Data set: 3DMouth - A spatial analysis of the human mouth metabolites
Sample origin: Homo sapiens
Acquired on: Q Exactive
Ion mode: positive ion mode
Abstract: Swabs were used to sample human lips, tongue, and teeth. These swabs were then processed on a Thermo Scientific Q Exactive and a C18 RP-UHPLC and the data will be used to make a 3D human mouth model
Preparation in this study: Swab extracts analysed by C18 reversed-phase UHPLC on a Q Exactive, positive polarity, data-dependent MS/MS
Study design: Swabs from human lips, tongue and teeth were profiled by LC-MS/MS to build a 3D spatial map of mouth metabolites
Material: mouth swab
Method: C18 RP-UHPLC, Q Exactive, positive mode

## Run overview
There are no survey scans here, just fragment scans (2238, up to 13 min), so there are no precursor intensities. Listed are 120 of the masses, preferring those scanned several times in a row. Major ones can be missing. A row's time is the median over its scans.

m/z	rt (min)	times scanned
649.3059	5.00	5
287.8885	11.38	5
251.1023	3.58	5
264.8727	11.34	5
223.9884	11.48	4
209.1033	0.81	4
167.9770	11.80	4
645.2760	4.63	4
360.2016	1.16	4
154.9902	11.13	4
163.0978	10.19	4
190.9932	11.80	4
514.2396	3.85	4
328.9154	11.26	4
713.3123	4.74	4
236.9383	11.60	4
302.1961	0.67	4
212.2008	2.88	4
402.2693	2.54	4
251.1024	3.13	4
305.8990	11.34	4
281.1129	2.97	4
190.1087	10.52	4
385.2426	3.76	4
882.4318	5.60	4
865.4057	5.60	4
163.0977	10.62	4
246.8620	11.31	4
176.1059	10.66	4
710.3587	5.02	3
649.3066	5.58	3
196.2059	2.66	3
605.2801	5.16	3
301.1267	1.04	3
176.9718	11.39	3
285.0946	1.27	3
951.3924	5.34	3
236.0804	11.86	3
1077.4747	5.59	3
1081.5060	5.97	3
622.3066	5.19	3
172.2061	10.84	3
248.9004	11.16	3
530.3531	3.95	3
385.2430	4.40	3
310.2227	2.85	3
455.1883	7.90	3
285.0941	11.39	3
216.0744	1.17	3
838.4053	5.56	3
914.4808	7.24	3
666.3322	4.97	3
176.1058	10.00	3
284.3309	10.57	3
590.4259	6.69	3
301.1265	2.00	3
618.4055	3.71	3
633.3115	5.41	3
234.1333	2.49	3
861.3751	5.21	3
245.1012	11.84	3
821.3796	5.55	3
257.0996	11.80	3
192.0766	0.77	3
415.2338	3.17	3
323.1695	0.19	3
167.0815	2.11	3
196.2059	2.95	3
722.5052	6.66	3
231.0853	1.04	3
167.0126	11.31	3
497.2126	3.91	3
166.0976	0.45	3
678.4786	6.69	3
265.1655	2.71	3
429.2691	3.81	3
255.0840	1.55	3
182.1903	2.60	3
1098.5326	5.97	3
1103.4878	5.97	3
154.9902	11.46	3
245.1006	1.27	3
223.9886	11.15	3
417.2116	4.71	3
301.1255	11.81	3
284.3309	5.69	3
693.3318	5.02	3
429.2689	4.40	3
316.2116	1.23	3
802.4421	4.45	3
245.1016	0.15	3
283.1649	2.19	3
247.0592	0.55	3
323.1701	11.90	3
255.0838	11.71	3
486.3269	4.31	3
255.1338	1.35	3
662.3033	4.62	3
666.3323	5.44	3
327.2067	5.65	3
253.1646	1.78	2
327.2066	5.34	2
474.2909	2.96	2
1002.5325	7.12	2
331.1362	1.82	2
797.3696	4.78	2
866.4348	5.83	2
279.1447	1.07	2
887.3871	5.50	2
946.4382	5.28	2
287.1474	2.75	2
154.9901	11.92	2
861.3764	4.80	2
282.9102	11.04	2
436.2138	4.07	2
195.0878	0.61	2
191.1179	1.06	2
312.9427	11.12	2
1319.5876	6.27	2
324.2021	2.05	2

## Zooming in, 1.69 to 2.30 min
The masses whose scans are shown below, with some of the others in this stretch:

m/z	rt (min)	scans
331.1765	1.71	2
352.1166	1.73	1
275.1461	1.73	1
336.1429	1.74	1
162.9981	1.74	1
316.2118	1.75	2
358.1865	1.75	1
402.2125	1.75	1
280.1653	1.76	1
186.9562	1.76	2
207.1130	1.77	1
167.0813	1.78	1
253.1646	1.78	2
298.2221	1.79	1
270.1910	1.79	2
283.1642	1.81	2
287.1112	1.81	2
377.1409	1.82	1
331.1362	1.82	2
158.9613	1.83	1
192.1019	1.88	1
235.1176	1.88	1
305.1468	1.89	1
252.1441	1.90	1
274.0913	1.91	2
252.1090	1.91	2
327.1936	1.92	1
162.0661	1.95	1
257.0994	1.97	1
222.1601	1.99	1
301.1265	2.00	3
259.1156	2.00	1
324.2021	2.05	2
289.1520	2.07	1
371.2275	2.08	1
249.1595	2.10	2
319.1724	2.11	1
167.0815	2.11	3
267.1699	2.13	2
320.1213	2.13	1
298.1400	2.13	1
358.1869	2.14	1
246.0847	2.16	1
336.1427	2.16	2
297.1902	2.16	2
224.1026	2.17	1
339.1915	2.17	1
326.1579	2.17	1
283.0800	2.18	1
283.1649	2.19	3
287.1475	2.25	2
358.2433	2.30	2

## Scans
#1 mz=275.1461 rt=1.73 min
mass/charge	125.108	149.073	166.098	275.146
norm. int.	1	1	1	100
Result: Composition C11H24NaO6+; not identified further. This ion alone may not settle the call.

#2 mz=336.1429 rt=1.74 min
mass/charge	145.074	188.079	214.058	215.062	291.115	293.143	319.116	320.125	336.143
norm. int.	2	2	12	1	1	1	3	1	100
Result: Ion C16H19N5NaO2+, likely [M+Na]+ of C16H19N5O2; structure open. Confidence 0.87.
Fragment ions:
  188.079 = C8H11N3NaO+
  214.058 = C9H9N3NaO2+
  319.116 = C16H16N4NaO2+
  336.143 = precursor

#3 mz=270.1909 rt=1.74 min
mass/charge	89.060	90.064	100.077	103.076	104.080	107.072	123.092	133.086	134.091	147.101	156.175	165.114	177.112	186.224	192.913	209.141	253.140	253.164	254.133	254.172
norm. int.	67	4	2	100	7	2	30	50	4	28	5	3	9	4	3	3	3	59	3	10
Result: C11H24O6, seen as [M+NH4]+; assigned to 2,5,8,11,14-Pentaoxahexadecan-16-ol, COCCOCCOCCOCCOCCO. Confidence 0.93. Class: Organooxygen compounds.
Fragment ions:
  89.060 = C4H9O2+
  103.076 = C5H11O2+
  147.101 = C7H15O3+
  156.175 = C10H22N+
  177.112 = C8H17O4+
  253.164 = C11H25O6+
Chance of each structure for C11H24O6 [M+NH4]+:
  2,5,8,11,14-Pentaoxahexadecan-16-ol, COCCOCCOCCOCCOCCO: 93%
  other: 7%

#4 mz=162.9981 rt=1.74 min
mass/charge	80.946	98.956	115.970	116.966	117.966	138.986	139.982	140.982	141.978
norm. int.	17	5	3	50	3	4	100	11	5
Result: Reads as inorganic or metal-containing ion. Confidence 0.80.

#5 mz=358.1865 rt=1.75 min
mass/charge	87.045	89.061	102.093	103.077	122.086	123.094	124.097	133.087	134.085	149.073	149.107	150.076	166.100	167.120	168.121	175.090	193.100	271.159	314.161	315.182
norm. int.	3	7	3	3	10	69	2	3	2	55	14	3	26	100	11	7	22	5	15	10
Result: Ion C18H24N5O3+, likely [M+H]+ of C18H23N5O3; structure open. Confidence 0.87.
Fragment ions:
  123.094 = C7H11N2+
  149.073 = C8H9N2O+
  149.107 = C9H13N2+
  193.100 = C15H13+
  271.159 = C15H19N4O+
  314.161 = C16H20N5O2+
  315.182 = C17H23N4O2+

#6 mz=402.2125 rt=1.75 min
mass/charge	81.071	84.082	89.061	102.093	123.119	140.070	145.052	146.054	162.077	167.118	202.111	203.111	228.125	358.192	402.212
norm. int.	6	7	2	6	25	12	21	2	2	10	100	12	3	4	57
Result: Small ions: 123.119 C9H15+, 84.082 C5H10N+, 81.071 C6H9+.

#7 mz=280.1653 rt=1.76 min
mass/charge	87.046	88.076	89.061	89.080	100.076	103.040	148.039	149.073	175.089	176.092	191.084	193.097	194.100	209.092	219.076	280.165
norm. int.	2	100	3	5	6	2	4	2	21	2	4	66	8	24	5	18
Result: Ion C14H22N3O3+, likely [M+H]+ of C14H21N3O3; structure open. Confidence 0.84.
Fragment ions:
  88.076 = C4H10NO+
  100.076 = C5H10NO+
  148.039 = C8H6NO2+
  175.089 = C10H11N2O+
  193.097 = C10H13N2O2+
  209.092 = C10H13N2O3+
  280.165 = precursor

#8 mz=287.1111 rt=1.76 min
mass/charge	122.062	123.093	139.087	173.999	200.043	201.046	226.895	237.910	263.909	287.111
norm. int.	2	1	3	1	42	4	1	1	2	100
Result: Ion C12H16N4NaO3+, likely [M+Na]+ of C12H16N4O3; structure open. This ion alone may not settle the call. Confidence 0.79.
Fragment ions:
  122.062 = C7H8NO+
  139.087 = C7H11N2O+
  200.043 = C8H7N3NaO2+
  287.111 = precursor

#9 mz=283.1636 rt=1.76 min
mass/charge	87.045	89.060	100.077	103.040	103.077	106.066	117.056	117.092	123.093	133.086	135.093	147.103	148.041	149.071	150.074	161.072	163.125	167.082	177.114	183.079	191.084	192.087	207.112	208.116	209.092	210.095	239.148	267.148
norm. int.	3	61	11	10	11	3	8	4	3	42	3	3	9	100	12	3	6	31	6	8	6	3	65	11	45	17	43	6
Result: Tentative composition C14H23N2O4+. Confidence 0.53.
Fragment ions:
  100.077 = C5H10NO+
  103.040 = C4H7O3+
  103.077 = C5H11O2+
  117.056 = C5H9O3+
  117.092 = C6H13O2+
  148.041 = C8H6NO2+
  149.071 = C8H9N2O+
  163.125 = C10H15N2+
  167.082 = C8H11N2O2+
  207.112 = C11H15N2O2+
  209.092 = C10H13N2O3+

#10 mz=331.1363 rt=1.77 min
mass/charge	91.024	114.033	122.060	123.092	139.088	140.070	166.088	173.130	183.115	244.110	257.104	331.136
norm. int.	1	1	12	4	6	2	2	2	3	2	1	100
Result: Composition C13H24NaO8+; not identified further. This ion alone may not settle the call.

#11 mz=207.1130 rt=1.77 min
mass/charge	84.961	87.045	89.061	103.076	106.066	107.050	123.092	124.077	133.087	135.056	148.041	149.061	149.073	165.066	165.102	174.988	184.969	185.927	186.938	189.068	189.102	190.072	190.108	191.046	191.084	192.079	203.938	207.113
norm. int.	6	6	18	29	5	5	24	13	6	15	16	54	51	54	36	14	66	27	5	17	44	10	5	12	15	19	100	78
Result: Ion C11H15N2O2+, likely [M+H]+ of C11H14N2O2; structure open. Confidence 0.93.
Fragment ions:
  87.045 = C4H7O2+
  103.076 = C5H11O2+
  106.066 = C7H8N+
  107.050 = C7H7O+
  123.092 = C7H11N2+
  124.077 = C7H10NO+
  135.056 = C7H7N2O+
  148.041 = C8H6NO2+
  149.061 = C9H9O2+
  149.073 = C8H9N2O+
  165.066 = C8H9N2O2+
  165.102 = C9H13N2O+
  189.102 = C11H13N2O+
  207.113 = precursor

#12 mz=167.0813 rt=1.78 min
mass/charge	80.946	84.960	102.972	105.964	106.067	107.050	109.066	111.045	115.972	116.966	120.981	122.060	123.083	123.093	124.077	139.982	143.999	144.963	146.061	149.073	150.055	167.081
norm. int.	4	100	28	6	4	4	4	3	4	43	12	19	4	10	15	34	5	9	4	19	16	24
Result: Ion C8H11N2O2+, likely [M+H]+ of C8H10N2O2; structure open. Some main peaks are unassigned, so the spectrum may be mixed.

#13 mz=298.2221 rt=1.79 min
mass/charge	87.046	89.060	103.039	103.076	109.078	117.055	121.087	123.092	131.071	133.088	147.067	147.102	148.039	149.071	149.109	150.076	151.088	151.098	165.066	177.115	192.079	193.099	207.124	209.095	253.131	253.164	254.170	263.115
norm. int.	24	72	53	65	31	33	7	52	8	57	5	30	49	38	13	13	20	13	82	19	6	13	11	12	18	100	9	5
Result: Tentative composition C13H32NO6+. This scan alone may not settle the call. Confidence 0.70.
Fragment ions:
  87.046 = C4H7O2+
  89.060 = C4H9O2+
  103.039 = C4H7O3+
  103.076 = C5H11O2+
  117.055 = C5H9O3+
  121.087 = C5H13O3+
  131.071 = C6H11O3+
  147.067 = C6H11O4+
  147.102 = C7H15O3+
  151.098 = C6H15O4+
  253.164 = C11H25O6+

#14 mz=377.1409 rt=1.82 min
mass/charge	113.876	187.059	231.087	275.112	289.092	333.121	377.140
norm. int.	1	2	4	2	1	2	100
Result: Tentative composition C14H26NaO10+. Confidence 0.50.

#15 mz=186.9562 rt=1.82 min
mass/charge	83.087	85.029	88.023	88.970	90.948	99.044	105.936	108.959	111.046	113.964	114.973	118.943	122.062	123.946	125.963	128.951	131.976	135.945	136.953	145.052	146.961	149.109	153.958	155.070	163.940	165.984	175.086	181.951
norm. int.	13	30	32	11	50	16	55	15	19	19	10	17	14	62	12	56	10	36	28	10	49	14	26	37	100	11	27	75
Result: Reads as inorganic or metal-containing ion. Confidence 0.80.

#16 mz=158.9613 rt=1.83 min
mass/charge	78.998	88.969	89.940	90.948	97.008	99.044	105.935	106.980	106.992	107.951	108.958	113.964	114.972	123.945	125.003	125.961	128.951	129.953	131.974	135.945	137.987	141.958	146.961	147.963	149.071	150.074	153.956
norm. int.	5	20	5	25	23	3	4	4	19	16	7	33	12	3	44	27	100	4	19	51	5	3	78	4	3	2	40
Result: Reads as salt cluster ion. Confidence 0.80.

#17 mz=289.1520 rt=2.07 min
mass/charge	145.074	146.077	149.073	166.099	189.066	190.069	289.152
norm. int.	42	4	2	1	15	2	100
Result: Tentative composition C14H22N2NaO3+. Confidence 0.69.
Fragment ions:
  145.074 = C7H10N2Na+
  289.152 = precursor

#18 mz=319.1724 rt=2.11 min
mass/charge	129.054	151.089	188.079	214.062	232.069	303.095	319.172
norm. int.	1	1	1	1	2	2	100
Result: Composition C13H28NaO7+; not identified further. This ion alone may not settle the call.

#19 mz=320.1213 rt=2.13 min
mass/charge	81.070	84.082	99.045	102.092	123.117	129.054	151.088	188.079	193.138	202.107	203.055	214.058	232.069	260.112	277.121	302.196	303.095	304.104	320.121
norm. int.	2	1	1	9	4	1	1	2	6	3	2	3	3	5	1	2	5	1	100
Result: Ion C13H19N3NaO5+, likely [M+Na]+ of C13H19N3O5; structure open. Confidence 0.84. Class: Benzene and substituted derivatives. This scan alone may not settle the call.
Fragment ions:
  81.070 = C6H9+
  84.082 = C5H10N+
  99.045 = C5H7O2+
  102.092 = C5H12NO+
  123.117 = C9H15+
  151.088 = C8H11N2O+
  188.079 = C8H11N3NaO+
  214.058 = C9H9N3NaO2+
  232.069 = C9H11N3NaO3+
  303.095 = C13H16N2NaO5+
  320.121 = precursor

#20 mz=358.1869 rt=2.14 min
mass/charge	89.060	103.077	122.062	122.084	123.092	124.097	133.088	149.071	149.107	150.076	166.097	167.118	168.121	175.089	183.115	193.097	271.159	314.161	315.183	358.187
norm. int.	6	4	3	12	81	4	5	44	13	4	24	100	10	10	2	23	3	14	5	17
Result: Ion C18H24N5O3+, likely [M+H]+ of C18H23N5O3; structure open. Confidence 0.87.
Fragment ions:
  103.077 = C5H11O2+
  123.092 = C7H11N2+
  149.071 = C8H9N2O+
  149.107 = C9H13N2+
  166.097 = C8H12N3O+
  167.118 = C9H15N2O+
  193.097 = C10H13N2O2+
  314.161 = C16H20N5O2+
  315.183 = C17H23N4O2+
  358.187 = precursor

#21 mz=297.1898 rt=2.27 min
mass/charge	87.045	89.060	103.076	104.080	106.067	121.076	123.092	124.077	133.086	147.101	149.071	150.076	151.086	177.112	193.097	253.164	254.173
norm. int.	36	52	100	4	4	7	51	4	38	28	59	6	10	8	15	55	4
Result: [M+H]+ of C13H28O7; best candidate, uncertain: hexaethylene glycol monomethyl ether, COCCOCCOCCOCCOCCOCCO. Confidence 0.63.
Fragment ions:
  87.045 = C4H7O2+
  89.060 = C4H9O2+
  103.076 = C5H11O2+
  147.101 = C7H15O3+
  177.112 = C8H17O4+
  253.164 = C11H25O6+
Chance of each structure for C13H28O7 [M+H]+:
  hexaethylene glycol monomethyl ether, COCCOCCOCCOCCOCCOCCO: 63%
  other: 37%

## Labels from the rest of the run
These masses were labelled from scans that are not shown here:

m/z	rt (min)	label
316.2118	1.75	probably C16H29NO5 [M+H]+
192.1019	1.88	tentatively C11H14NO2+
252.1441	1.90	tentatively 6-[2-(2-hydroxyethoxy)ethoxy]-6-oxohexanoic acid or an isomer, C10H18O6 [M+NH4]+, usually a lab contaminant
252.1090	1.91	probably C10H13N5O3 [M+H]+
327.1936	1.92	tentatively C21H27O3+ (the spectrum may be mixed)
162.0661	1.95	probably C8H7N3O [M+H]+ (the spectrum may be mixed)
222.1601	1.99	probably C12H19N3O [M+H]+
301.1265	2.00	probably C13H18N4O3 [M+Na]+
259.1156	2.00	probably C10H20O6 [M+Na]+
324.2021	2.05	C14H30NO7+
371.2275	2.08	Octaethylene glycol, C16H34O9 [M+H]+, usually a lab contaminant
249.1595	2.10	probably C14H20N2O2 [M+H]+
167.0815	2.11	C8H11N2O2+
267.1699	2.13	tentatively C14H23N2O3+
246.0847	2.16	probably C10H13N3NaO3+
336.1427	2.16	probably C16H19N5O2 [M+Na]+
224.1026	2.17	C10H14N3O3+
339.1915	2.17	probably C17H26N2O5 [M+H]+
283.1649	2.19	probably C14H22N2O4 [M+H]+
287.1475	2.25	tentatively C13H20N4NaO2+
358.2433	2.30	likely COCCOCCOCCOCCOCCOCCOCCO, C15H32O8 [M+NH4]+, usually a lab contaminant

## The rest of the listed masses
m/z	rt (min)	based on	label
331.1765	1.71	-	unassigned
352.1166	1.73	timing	probably [M+K]+ of the molecule that gives 336.1429 (C16H19N5O2)
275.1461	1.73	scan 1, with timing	probably [M+Na]+ of the molecule that gives 270.1910 (2,5,8,11,14-Pentaoxahexadecan-16-ol), usually a lab contaminant
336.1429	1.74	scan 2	probably C16H19N5O2 [M+Na]+
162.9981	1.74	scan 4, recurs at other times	probably an inorganic or metal-containing ion (perhaps background, or a peak's tail)
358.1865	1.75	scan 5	probably C18H23N5O3 [M+H]+
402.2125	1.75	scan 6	unassigned
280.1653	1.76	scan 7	probably C14H21N3O3 [M+H]+
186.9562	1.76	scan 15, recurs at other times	probably an inorganic or metal-containing ion (perhaps background, or a peak's tail)
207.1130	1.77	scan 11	probably C11H14N2O2 [M+H]+
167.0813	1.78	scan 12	probably C8H10N2O2 [M+H]+ (the spectrum may be mixed)
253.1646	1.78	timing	probably [M+H]+ of the molecule that gives 270.1910 (2,5,8,11,14-Pentaoxahexadecan-16-ol), usually a lab contaminant
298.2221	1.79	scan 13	tentatively C13H32NO6+, in a PEG-type series, so probably a contaminant
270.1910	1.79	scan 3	2,5,8,11,14-Pentaoxahexadecan-16-ol, C11H24O6 [M+NH4]+, usually a lab contaminant
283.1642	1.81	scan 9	tentatively C14H23N2O4+
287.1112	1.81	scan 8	probably C12H16N4O3 [M+Na]+
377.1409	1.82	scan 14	tentatively C14H26NaO10+
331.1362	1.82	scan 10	probably C13H24NaO8+
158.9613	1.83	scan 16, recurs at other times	probably a salt cluster ion (perhaps background, or a peak's tail)
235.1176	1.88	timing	probably [M+H]+ of the molecule that gives 252.1441 (C10H18O6), usually a lab contaminant
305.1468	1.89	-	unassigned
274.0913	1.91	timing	probably [M+Na]+ of the molecule that gives 252.1090 (C10H13N5O3)
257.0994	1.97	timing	probably [M+Na]+ of the molecule that gives 252.1441 (C10H18O6), usually a lab contaminant
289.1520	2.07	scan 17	tentatively C14H22N2NaO3+
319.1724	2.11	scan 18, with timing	probably [M+Na]+ of the molecule that gives 297.1902 (tentatively hexaethylene glycol monomethyl ether), usually a lab contaminant
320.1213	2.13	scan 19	probably C13H19N3O5 [M+Na]+
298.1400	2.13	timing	probably [M+H]+ of the molecule that gives 320.1213 (C13H19N3O5)
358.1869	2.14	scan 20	probably C18H23N5O3 [M+H]+
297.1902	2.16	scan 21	tentatively hexaethylene glycol monomethyl ether, C13H28O7 [M+H]+, usually a lab contaminant
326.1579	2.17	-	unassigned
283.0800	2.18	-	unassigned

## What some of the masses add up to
- At 1.74 min, 2 masses probably come from one molecule, C16H19N5O2: 336.1429 [M+Na]+ and 352.1166 [M+K]+.
- At 1.79 min, 3 masses probably come from one molecule, 2,5,8,11,14-Pentaoxahexadecan-16-ol (C11H24O6), usually a lab contaminant: 270.1910 [M+NH4]+, 253.1646 [M+H]+ and 275.1461 [M+Na]+.
- At 1.90 min, 3 masses probably come from one molecule, tentatively 6-[2-(2-hydroxyethoxy)ethoxy]-6-oxohexanoic acid or an isomer (C10H18O6), usually a lab contaminant: 252.1441 [M+NH4]+, 235.1176 [M+H]+ and 257.0994 [M+Na]+.
- At 1.91 min, 2 masses probably come from one molecule, C10H13N5O3: 252.1090 [M+H]+ and 274.0913 [M+Na]+.
- At 2.13 min, 2 masses probably come from one molecule, C13H19N3O5: 320.1213 [M+Na]+ and 298.1400 [M+H]+.
- At 2.16 min, 2 masses probably come from one molecule, tentatively hexaethylene glycol monomethyl ether (C13H28O7), usually a lab contaminant: 297.1902 [M+H]+ and 319.1724 [M+Na]+.